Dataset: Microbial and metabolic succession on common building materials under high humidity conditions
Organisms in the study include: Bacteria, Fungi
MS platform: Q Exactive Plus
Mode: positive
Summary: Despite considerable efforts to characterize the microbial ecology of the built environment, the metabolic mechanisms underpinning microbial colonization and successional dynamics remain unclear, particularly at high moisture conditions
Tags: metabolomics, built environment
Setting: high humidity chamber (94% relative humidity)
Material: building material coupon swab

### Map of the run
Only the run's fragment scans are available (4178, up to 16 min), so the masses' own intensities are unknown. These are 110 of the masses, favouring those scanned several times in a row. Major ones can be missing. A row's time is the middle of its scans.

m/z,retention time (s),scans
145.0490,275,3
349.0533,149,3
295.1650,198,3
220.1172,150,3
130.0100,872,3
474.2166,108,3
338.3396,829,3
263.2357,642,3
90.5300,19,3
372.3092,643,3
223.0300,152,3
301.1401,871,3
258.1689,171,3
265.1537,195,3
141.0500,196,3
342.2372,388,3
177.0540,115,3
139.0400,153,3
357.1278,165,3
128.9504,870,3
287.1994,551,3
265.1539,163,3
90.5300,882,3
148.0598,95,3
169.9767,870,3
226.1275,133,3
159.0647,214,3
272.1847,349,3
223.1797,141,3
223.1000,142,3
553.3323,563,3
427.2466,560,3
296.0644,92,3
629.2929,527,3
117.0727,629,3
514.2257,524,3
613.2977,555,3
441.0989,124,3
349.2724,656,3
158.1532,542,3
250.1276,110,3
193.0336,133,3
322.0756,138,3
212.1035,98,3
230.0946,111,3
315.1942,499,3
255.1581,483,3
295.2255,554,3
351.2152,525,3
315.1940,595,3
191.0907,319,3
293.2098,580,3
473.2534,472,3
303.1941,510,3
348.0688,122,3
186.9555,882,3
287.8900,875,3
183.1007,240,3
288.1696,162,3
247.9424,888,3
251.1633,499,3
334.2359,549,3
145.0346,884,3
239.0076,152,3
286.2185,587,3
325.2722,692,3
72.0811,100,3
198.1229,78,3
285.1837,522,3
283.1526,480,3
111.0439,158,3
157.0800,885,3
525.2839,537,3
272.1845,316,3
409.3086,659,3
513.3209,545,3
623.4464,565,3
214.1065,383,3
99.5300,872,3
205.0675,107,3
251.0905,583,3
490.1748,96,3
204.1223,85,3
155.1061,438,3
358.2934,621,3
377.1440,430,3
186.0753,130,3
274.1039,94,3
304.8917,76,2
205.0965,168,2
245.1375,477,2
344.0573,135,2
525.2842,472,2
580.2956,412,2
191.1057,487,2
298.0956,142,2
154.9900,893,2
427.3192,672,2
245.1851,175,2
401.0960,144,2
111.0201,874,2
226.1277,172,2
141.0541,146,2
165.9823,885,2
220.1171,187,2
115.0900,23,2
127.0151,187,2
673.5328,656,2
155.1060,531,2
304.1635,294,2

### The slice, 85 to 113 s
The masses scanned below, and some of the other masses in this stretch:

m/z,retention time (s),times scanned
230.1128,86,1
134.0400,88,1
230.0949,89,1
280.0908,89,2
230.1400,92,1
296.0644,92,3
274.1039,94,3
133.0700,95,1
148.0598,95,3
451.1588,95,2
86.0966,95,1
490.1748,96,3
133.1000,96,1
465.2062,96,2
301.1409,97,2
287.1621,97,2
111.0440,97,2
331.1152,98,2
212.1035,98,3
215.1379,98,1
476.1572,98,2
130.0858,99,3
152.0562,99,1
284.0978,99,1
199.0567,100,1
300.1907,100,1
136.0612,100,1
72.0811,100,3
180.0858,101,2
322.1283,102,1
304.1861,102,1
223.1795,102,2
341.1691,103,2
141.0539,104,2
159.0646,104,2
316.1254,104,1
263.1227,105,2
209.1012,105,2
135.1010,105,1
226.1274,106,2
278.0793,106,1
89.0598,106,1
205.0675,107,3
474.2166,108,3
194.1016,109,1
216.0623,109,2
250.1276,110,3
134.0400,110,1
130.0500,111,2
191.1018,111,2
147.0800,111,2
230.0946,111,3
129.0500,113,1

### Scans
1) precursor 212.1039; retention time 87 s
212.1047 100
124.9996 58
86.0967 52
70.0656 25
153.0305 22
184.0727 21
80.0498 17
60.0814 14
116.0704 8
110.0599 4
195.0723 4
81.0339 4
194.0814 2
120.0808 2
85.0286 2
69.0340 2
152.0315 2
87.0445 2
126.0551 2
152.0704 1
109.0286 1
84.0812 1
[M]+ of C7H19NO4P, probably 2-[ethoxy(hydroxy)phosphoryl]oxyethyl-trimethylazanium, CCOP(=O)(O)OCC[N+](C)(C)C. (p = 0.75).
Possible structures for C7H19NO4P [M]+ (probability): 2-[ethoxy(hydroxy)phosphoryl]oxyethyl-trimethylazanium, CCOP(=O)(O)OCC[N+](C)(C)C 0.75; none of these 0.25
Fragment ions: m/z 60.0814 C3H10N+ protonated trimethylamine; m/z 70.0656 C4H8N+; m/z 80.0498 C5H6N+; m/z 81.0339 C5H5O+; m/z 86.0967 C5H12N+; m/z 110.0599 C6H8NO+; m/z 124.9996 C2H6O4P+; m/z 153.0305 C4H10O4P+ (piece *CCOP(=O)(O)OCC); m/z 184.0727 C5H15NO4P+ phosphocholine head group; m/z 212.1047 precursor

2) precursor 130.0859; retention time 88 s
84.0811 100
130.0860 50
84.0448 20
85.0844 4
[M+H]+ of C6H11NO2; best candidate, uncertain: Pipecolic acid, O=C(O)C1CCCCN1. (p = 0.70). Likely class: Carboxylic acids and derivatives.
Possible structures for C6H11NO2 [M+H]+ (probability): Pipecolic acid, O=C(O)C1CCCCN1 0.70; none of these 0.30
Fragment ions: m/z 84.0448 C4H6NO+; m/z 84.0811 C5H10N+; m/z 130.0860 precursor

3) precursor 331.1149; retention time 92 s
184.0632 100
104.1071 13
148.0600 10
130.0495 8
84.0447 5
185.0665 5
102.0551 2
Fragments with one fitting formula: 130.0495 C5H8NO3+, 104.1071 C5H14NO+.

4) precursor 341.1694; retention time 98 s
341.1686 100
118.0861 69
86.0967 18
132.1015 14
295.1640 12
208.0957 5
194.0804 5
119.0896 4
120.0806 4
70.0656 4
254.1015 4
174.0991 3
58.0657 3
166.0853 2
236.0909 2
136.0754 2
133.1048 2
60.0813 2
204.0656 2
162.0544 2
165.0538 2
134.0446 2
Ion formula probably C16H25N2O6+. (p = 0.87).
Fragment ions: m/z 70.0656 C4H8N+; m/z 86.0967 C5H12N+; m/z 118.0861 C5H12NO2+; m/z 120.0806 C8H10N+; m/z 132.1015 C6H14NO2+; m/z 194.0804 C10H12NO3+; m/z 208.0957 C11H14NO3+; m/z 254.1015 C12H16NO5+; m/z 295.1640 C15H23N2O4+; m/z 341.1686 precursor

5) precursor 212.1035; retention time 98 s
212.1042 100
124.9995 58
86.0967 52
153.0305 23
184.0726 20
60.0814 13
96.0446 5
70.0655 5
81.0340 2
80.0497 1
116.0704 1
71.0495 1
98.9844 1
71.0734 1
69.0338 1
[M]+ of C7H19NO4P, probably 2-[ethoxy(hydroxy)phosphoryl]oxyethyl-trimethylazanium, CCOP(=O)(O)OCC[N+](C)(C)C. (p = 0.78).
Possible structures for C7H19NO4P [M]+ (probability): 2-[ethoxy(hydroxy)phosphoryl]oxyethyl-trimethylazanium, CCOP(=O)(O)OCC[N+](C)(C)C 0.78; none of these 0.22
Fragment ions: m/z 60.0814 C3H10N+ protonated trimethylamine; m/z 70.0655 C4H8N+; m/z 86.0967 C5H12N+; m/z 96.0446 C5H6NO+; m/z 124.9995 C2H6O4P+; m/z 153.0305 C4H10O4P+ (piece *CCOP(=O)(O)OCC); m/z 184.0726 C5H15NO4P+ phosphocholine head group; m/z 212.1042 precursor

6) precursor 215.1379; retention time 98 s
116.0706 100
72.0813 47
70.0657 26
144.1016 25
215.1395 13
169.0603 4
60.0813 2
C10H18N2O3, seen as [M+H]+. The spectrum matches Valylproline, CC(C)C(N)C(=O)N1CCCC1C(=O)O (MSI level 2). A positional isomer or stereoisomer could give the same spectrum. Belongs to Carboxylic acids and derivatives.
Fragment ions: m/z 70.0657 C4H8N+ pyrrolinium (proline/pyrrolidine immonium); m/z 72.0813 C4H10N+ valine immonium; m/z 116.0706 C5H10NO2+ (piece *N1CCCC1C(=O)O); m/z 215.1395 precursor

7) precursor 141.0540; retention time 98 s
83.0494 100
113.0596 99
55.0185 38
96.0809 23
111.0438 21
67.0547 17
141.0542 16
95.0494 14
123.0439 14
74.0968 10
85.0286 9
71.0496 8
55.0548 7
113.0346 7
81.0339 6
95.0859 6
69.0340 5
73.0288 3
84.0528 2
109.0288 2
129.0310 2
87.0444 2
Ion C7H9O3+, likely [M+H]+ of C7H8O3; structure open. (p = 0.80).
Fragment ions: m/z 55.0185 C3H3O+; m/z 55.0548 C4H7+; m/z 67.0547 C5H7+; m/z 69.0340 C4H5O+; m/z 71.0496 C4H7O+; m/z 81.0339 C5H5O+; m/z 83.0494 C5H7O+; m/z 85.0286 C4H5O2+; m/z 95.0494 C6H7O+; m/z 111.0438 C6H7O2+; m/z 113.0596 C6H9O2+; m/z 123.0439 C7H7O2+; m/z 141.0542 precursor

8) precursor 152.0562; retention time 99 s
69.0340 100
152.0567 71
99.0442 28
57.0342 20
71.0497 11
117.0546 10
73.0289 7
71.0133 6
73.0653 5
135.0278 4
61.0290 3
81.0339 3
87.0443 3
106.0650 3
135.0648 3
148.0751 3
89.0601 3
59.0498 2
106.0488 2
The ion is C5H6N5O+. (p = 0.94)

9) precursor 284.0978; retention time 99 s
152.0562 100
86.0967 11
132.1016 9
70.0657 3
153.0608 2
Ion C10H14N5O5+, likely [M+H]+ of C10H13N5O5; structure open. (p = 0.95). Likely class: Purine nucleosides.
Possible structures for C10H13N5O5 [M+H]+ (probability): Guanosine, Nc1nc2c(ncn2C2OC(CO)C(O)C2O)c(=O)[nH]1 0.41; none of these 0.59
Fragment ions: m/z 152.0562 C5H6N5O+

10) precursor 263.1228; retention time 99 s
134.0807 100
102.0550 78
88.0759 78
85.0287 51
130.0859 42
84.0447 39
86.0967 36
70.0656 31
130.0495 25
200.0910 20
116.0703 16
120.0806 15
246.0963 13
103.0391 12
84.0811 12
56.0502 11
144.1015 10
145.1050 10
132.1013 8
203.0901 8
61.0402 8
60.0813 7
Ion C10H19N2O6+, likely [M+H]+ of C10H18N2O6; structure open. (p = 0.95). Likely class: Carboxylic acids and derivatives.
Possible structures for C10H18N2O6 [M+H]+ (probability): COCCC(NC(=O)CCC(N)C(=O)O)C(=O)O (in silico) 0.21; none of these 0.79
Fragment ions: m/z 56.0502 C3H6N+; m/z 60.0813 C3H10N+; m/z 70.0656 C4H8N+; m/z 84.0447 C4H6NO+; m/z 84.0811 C5H10N+; m/z 85.0287 C4H5O2+; m/z 86.0967 C5H12N+; m/z 88.0759 C4H10NO+; m/z 102.0550 C4H8NO2+; m/z 103.0391 C4H7O3+; m/z 116.0703 C5H10NO2+; m/z 120.0806 C8H10N+; m/z 130.0495 C5H8NO3+; m/z 130.0859 C6H12NO2+; m/z 132.1013 C6H14NO2+; m/z 134.0807 C5H12NO3+; m/z 144.1015 C7H14NO2+; m/z 200.0910 C9H14NO4+; m/z 246.0963 C10H16NO6+

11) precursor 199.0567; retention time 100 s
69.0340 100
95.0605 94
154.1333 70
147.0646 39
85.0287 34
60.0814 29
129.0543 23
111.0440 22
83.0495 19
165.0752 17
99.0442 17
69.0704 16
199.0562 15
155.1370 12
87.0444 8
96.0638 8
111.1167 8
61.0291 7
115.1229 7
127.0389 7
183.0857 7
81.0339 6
Ion formula probably C7H12NaO5+. Another ion of the same compound would help confirm this. (p = 0.56).
Fragment ions: m/z 61.0291 C2H5O2+; m/z 69.0340 C4H5O+; m/z 69.0704 C5H9+; m/z 81.0339 C5H5O+; m/z 83.0495 C5H7O+; m/z 85.0287 C4H5O2+; m/z 87.0444 C4H7O2+; m/z 99.0442 C5H7O2+; m/z 111.0440 C6H7O2+; m/z 127.0389 C6H7O3+; m/z 129.0543 C6H9O3+; m/z 147.0646 C6H11O4+; m/z 199.0562 precursor

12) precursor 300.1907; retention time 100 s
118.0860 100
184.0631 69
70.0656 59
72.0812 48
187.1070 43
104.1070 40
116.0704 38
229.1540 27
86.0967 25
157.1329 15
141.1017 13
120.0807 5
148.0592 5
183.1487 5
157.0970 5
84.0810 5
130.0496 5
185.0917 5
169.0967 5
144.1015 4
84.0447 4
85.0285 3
Ion C14H26N3O4+, likely [M+H]+ of C14H25N3O4; structure open. (p = 0.99).
Fragment ions: m/z 70.0656 C4H8N+; m/z 72.0812 C4H10N+; m/z 84.0447 C4H6NO+; m/z 84.0810 C5H10N+; m/z 86.0967 C5H12N+; m/z 104.1070 C5H14NO+; m/z 116.0704 C5H10NO2+; m/z 118.0860 C5H12NO2+; m/z 120.0807 C8H10N+; m/z 130.0496 C5H8NO3+; m/z 141.1017 C7H13N2O+; m/z 144.1015 C7H14NO2+; m/z 157.0970 C7H13N2O2+; m/z 157.1329 C8H17N2O+; m/z 169.0967 C8H13N2O2+; m/z 183.1487 C10H19N2O+; m/z 185.0917 C8H13N2O3+; m/z 187.1070 C8H15N2O3+; m/z 229.1540 C11H21N2O3+

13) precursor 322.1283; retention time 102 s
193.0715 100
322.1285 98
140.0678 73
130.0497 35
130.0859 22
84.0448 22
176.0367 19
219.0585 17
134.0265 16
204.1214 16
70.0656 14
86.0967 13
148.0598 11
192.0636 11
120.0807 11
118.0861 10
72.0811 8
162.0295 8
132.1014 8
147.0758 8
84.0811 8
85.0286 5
[M+H]+ of C17H15N5O2; probably 11S-(-)-penilloid A, O=C1NC(Cc2c[nH]c3ccccc23)C(=O)NC1=Cc1cnc[nH]1 or a near isomer.

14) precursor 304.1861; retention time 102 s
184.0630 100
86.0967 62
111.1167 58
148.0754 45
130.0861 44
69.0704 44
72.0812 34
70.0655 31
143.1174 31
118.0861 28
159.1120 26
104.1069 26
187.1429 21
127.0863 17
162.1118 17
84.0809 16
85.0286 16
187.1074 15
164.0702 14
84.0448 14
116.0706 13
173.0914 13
Fragments with one fitting formula: 173.0914 C7H13N2O3+, 130.0861 C6H12NO2+, 127.0863 C6H11N2O+, 118.0861 C5H12NO2+, 116.0706 C5H10NO2+, 111.1167 C8H15+, 104.1069 C5H14NO+, 86.0967 C5H12N+, 85.0286 C4H5O2+, 84.0809 C5H10N+, 84.0448 C4H6NO+, 72.0812 C4H10N+, 70.0655 C4H8N+, 69.0704 C5H9+. Possible markers: 104.1069 (choline), 86.0967 (leucine or isoleucine immonium), 84.0809 (lysine or pipecolate immonium).

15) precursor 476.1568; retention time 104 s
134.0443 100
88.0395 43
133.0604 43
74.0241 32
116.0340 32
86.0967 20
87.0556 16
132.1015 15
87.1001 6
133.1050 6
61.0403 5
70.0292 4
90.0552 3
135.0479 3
Fragments with one fitting formula: 116.0340 C4H6NO3+, 88.0395 C3H6NO2+, 87.0556 C3H7N2O+, 86.0967 C5H12N+, 74.0241 C2H4NO2+. Possible markers: 86.0967 (leucine or isoleucine immonium).

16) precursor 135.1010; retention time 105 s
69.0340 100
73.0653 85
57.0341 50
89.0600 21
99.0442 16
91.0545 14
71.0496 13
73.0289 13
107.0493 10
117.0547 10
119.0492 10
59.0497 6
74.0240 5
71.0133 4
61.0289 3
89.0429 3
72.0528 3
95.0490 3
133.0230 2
[M+H]+ of C6H14O3, probably 2-(2-Ethoxyethoxy)ethanol, CCOCCOCCO. (p = 0.75). Likely class: Organooxygen compounds.
Possible structures for C6H14O3 [M+H]+ (probability): 2-(2-Ethoxyethoxy)ethanol, CCOCCOCCO 0.75; none of these 0.25
Fragment ions: m/z 57.0341 C3H5O+; m/z 59.0497 C3H7O+; m/z 69.0340 C4H5O+; m/z 71.0496 C4H7O+; m/z 73.0289 C3H5O2+; m/z 73.0653 C4H9O+ (piece *CCOCC); m/z 89.0600 C4H9O2+

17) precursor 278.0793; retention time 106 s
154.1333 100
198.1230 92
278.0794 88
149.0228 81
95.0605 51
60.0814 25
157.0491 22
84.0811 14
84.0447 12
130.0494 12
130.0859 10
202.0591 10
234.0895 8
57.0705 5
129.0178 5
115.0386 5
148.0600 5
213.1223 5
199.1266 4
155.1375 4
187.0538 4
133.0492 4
Tentative formulas, best first: C9H16N3O5S+ 0.89. Top candidate: [M+H]+ of C9H15N3O5S. Assuming C9H16N3O5S+: peaks explained: 234.0895 C8H16N3O3S+, 198.1230 C9H16N3O2+, 187.0538 C7H11N2O2S+, 157.0491 C7H9O4+, 154.1333 C8H16N3+, 149.0228 C8H5O3+, 148.0600 C5H10NO4+, 130.0859 C6H12NO2+, 130.0494 C5H8NO3+, 129.0178 C5H5O4+, 115.0386 C5H7O3+, 95.0605 C5H7N2+, 84.0811 C5H10N+, 84.0447 C4H6NO+, 60.0814 C3H10N+, 57.0705 C4H9+. Neutral losses: SO3 to 198.1230.

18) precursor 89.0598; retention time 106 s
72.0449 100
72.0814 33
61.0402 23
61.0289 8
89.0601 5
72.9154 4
The ion is C4H9O2+. A better scan would help confirm this. Much of the strong signal is not assigned to this ion.

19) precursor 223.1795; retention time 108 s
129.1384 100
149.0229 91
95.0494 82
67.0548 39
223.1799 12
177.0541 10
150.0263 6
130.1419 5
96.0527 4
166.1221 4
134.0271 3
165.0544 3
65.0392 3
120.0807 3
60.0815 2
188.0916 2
Ion C13H23N2O+, likely [M+H]+ of C13H22N2O; structure open. (p = 0.99).
Possible structures for C13H22N2O [M+H]+ (probability): Nigragillin, CC=CC=CC(=O)N1CC(C)N(C)CC1C 0.28; 1-(2,4,6-trimethylpiperazin-1-yl)hexa-2,4-dien-1-one, CC=CC=CC(=O)N1C(C)CN(C)CC1C 0.10; none of these 0.62
Fragment ions: m/z 67.0548 C5H7+; m/z 95.0494 C6H7O+; m/z 129.1384 C7H17N2+; m/z 223.1799 precursor

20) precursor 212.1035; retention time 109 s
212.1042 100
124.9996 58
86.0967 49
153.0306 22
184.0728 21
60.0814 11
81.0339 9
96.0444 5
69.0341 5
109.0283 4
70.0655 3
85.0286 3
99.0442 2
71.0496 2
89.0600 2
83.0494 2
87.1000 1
[M]+ of C7H19NO4P, probably 2-[ethoxy(hydroxy)phosphoryl]oxyethyl-trimethylazanium, CCOP(=O)(O)OCC[N+](C)(C)C. (p = 0.77).
Possible structures for C7H19NO4P [M]+ (probability): 2-[ethoxy(hydroxy)phosphoryl]oxyethyl-trimethylazanium, CCOP(=O)(O)OCC[N+](C)(C)C 0.77; none of these 0.23
Fragment ions: m/z 60.0814 C3H10N+ protonated trimethylamine; m/z 69.0341 C4H5O+; m/z 70.0655 C4H8N+; m/z 81.0339 C5H5O+; m/z 86.0967 C5H12N+; m/z 96.0444 C5H6NO+; m/z 124.9996 C2H6O4P+; m/z 153.0306 C4H10O4P+ (piece *CCOP(=O)(O)OCC); m/z 184.0728 C5H15NO4P+ phosphocholine head group; m/z 212.1042 precursor

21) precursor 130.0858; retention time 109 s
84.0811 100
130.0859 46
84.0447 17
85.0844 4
[M+H]+ of C6H11NO2; best candidate, uncertain: Pipecolic acid, O=C(O)C1CCCCN1. (p = 0.70). Likely class: Carboxylic acids and derivatives.
Possible structures for C6H11NO2 [M+H]+ (probability): Pipecolic acid, O=C(O)C1CCCCN1 0.70; none of these 0.30
Fragment ions: m/z 84.0447 C4H6NO+; m/z 84.0811 C5H10N+; m/z 130.0859 precursor

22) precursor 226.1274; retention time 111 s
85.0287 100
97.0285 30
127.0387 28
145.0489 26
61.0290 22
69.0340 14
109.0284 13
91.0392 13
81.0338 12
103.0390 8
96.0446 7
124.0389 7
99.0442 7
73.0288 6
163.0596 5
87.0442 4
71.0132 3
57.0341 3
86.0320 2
The ion is C8H20NO6+. (p = 1.00). Likely class: Organooxygen compounds.
Fragment ions: m/z 61.0290 C2H5O2+; m/z 69.0340 C4H5O+; m/z 73.0288 C3H5O2+; m/z 81.0338 C5H5O+; m/z 85.0287 C4H5O2+; m/z 87.0442 C4H7O2+; m/z 91.0392 C3H7O3+; m/z 97.0285 C5H5O2+; m/z 99.0442 C5H7O2+; m/z 103.0390 C4H7O3+; m/z 109.0284 C6H5O2+; m/z 127.0387 C6H7O3+; m/z 145.0489 C6H9O4+; m/z 163.0596 C6H11O5+

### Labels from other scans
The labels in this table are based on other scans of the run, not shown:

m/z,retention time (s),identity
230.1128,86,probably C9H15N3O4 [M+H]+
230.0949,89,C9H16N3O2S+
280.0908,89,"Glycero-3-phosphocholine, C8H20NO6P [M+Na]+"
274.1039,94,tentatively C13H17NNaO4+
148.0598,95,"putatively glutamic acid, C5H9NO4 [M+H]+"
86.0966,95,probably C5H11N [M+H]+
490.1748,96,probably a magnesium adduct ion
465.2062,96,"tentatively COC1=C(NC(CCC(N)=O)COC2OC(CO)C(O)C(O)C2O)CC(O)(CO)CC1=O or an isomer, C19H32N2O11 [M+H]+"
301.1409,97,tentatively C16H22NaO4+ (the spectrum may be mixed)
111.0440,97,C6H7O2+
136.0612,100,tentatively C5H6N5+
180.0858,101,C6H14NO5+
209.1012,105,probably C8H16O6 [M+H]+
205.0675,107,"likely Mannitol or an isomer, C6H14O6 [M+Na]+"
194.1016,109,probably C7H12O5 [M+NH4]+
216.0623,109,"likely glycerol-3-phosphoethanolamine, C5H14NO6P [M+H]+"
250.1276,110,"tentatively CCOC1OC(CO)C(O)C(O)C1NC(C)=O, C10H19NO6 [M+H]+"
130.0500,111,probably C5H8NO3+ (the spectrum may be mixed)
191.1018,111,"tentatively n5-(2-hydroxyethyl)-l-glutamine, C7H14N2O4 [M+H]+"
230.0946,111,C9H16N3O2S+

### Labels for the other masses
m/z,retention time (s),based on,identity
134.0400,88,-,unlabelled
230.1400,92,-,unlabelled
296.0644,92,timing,probably [M+K]+ of the molecule that gives 280.0908 (Glycero-3-phosphocholine)
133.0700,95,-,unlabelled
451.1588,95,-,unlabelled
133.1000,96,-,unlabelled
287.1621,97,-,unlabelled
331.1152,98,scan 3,unlabelled
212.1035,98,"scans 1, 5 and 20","likely 2-[ethoxy(hydroxy)phosphoryl]oxyethyl-trimethylazanium, C7H19NO4P [M]+"
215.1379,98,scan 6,"putatively Valylproline, C10H18N2O3 [M+H]+"
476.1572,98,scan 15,unlabelled
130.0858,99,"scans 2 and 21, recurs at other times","tentatively Pipecolic acid, C6H11NO2 [M+H]+ (perhaps background, or a peak's tail)"
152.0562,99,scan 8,C5H6N5O+
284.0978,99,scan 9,probably C10H13N5O5 [M+H]+
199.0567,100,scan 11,tentatively C7H12NaO5+
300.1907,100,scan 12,probably C14H25N3O4 [M+H]+
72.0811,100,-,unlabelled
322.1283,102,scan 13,"likely 11S-(-)-penilloid A or an isomer, C17H15N5O2 [M+H]+"
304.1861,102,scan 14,unlabelled
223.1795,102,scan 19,probably C13H22N2O [M+H]+
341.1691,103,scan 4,tentatively C16H25N2O6+
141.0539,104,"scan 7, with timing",probably [M+H-2H2O]+ of the molecule that gives 194.1016 (C7H12O5)
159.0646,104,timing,probably [M+H-H2O]+ of the molecule that gives 194.1016 (C7H12O5)
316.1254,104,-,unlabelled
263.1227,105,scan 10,probably C10H18N2O6 [M+H]+
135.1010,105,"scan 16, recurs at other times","likely 2-(2-Ethoxyethoxy)ethanol, C6H14O3 [M+H]+, usually a lab contaminant (perhaps background, or a peak's tail)"
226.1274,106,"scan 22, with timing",probably [M+NH4]+ of the molecule that gives 209.1012 (C8H16O6)
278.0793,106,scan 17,unlabelled
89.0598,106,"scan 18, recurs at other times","probably C4H9O2+ (the spectrum may be mixed) (perhaps background, or a peak's tail)"
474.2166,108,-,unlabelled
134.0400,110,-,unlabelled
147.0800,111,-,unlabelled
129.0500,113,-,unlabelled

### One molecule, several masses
- At 89 s, 2 masses probably come from one molecule, Glycero-3-phosphocholine (C8H20NO6P): 280.0908 [M+Na]+ and 296.0644 [M+K]+.
- At 105 s, 2 masses probably come from one molecule, C8H16O6: 209.1012 [M+H]+ and 226.1274 [M+NH4]+.
- At 109 s, 3 masses probably come from one molecule, C7H12O5: 194.1016 [M+NH4]+, 159.0646 [M+H-H2O]+ and 141.0539 [M+H-2H2O]+.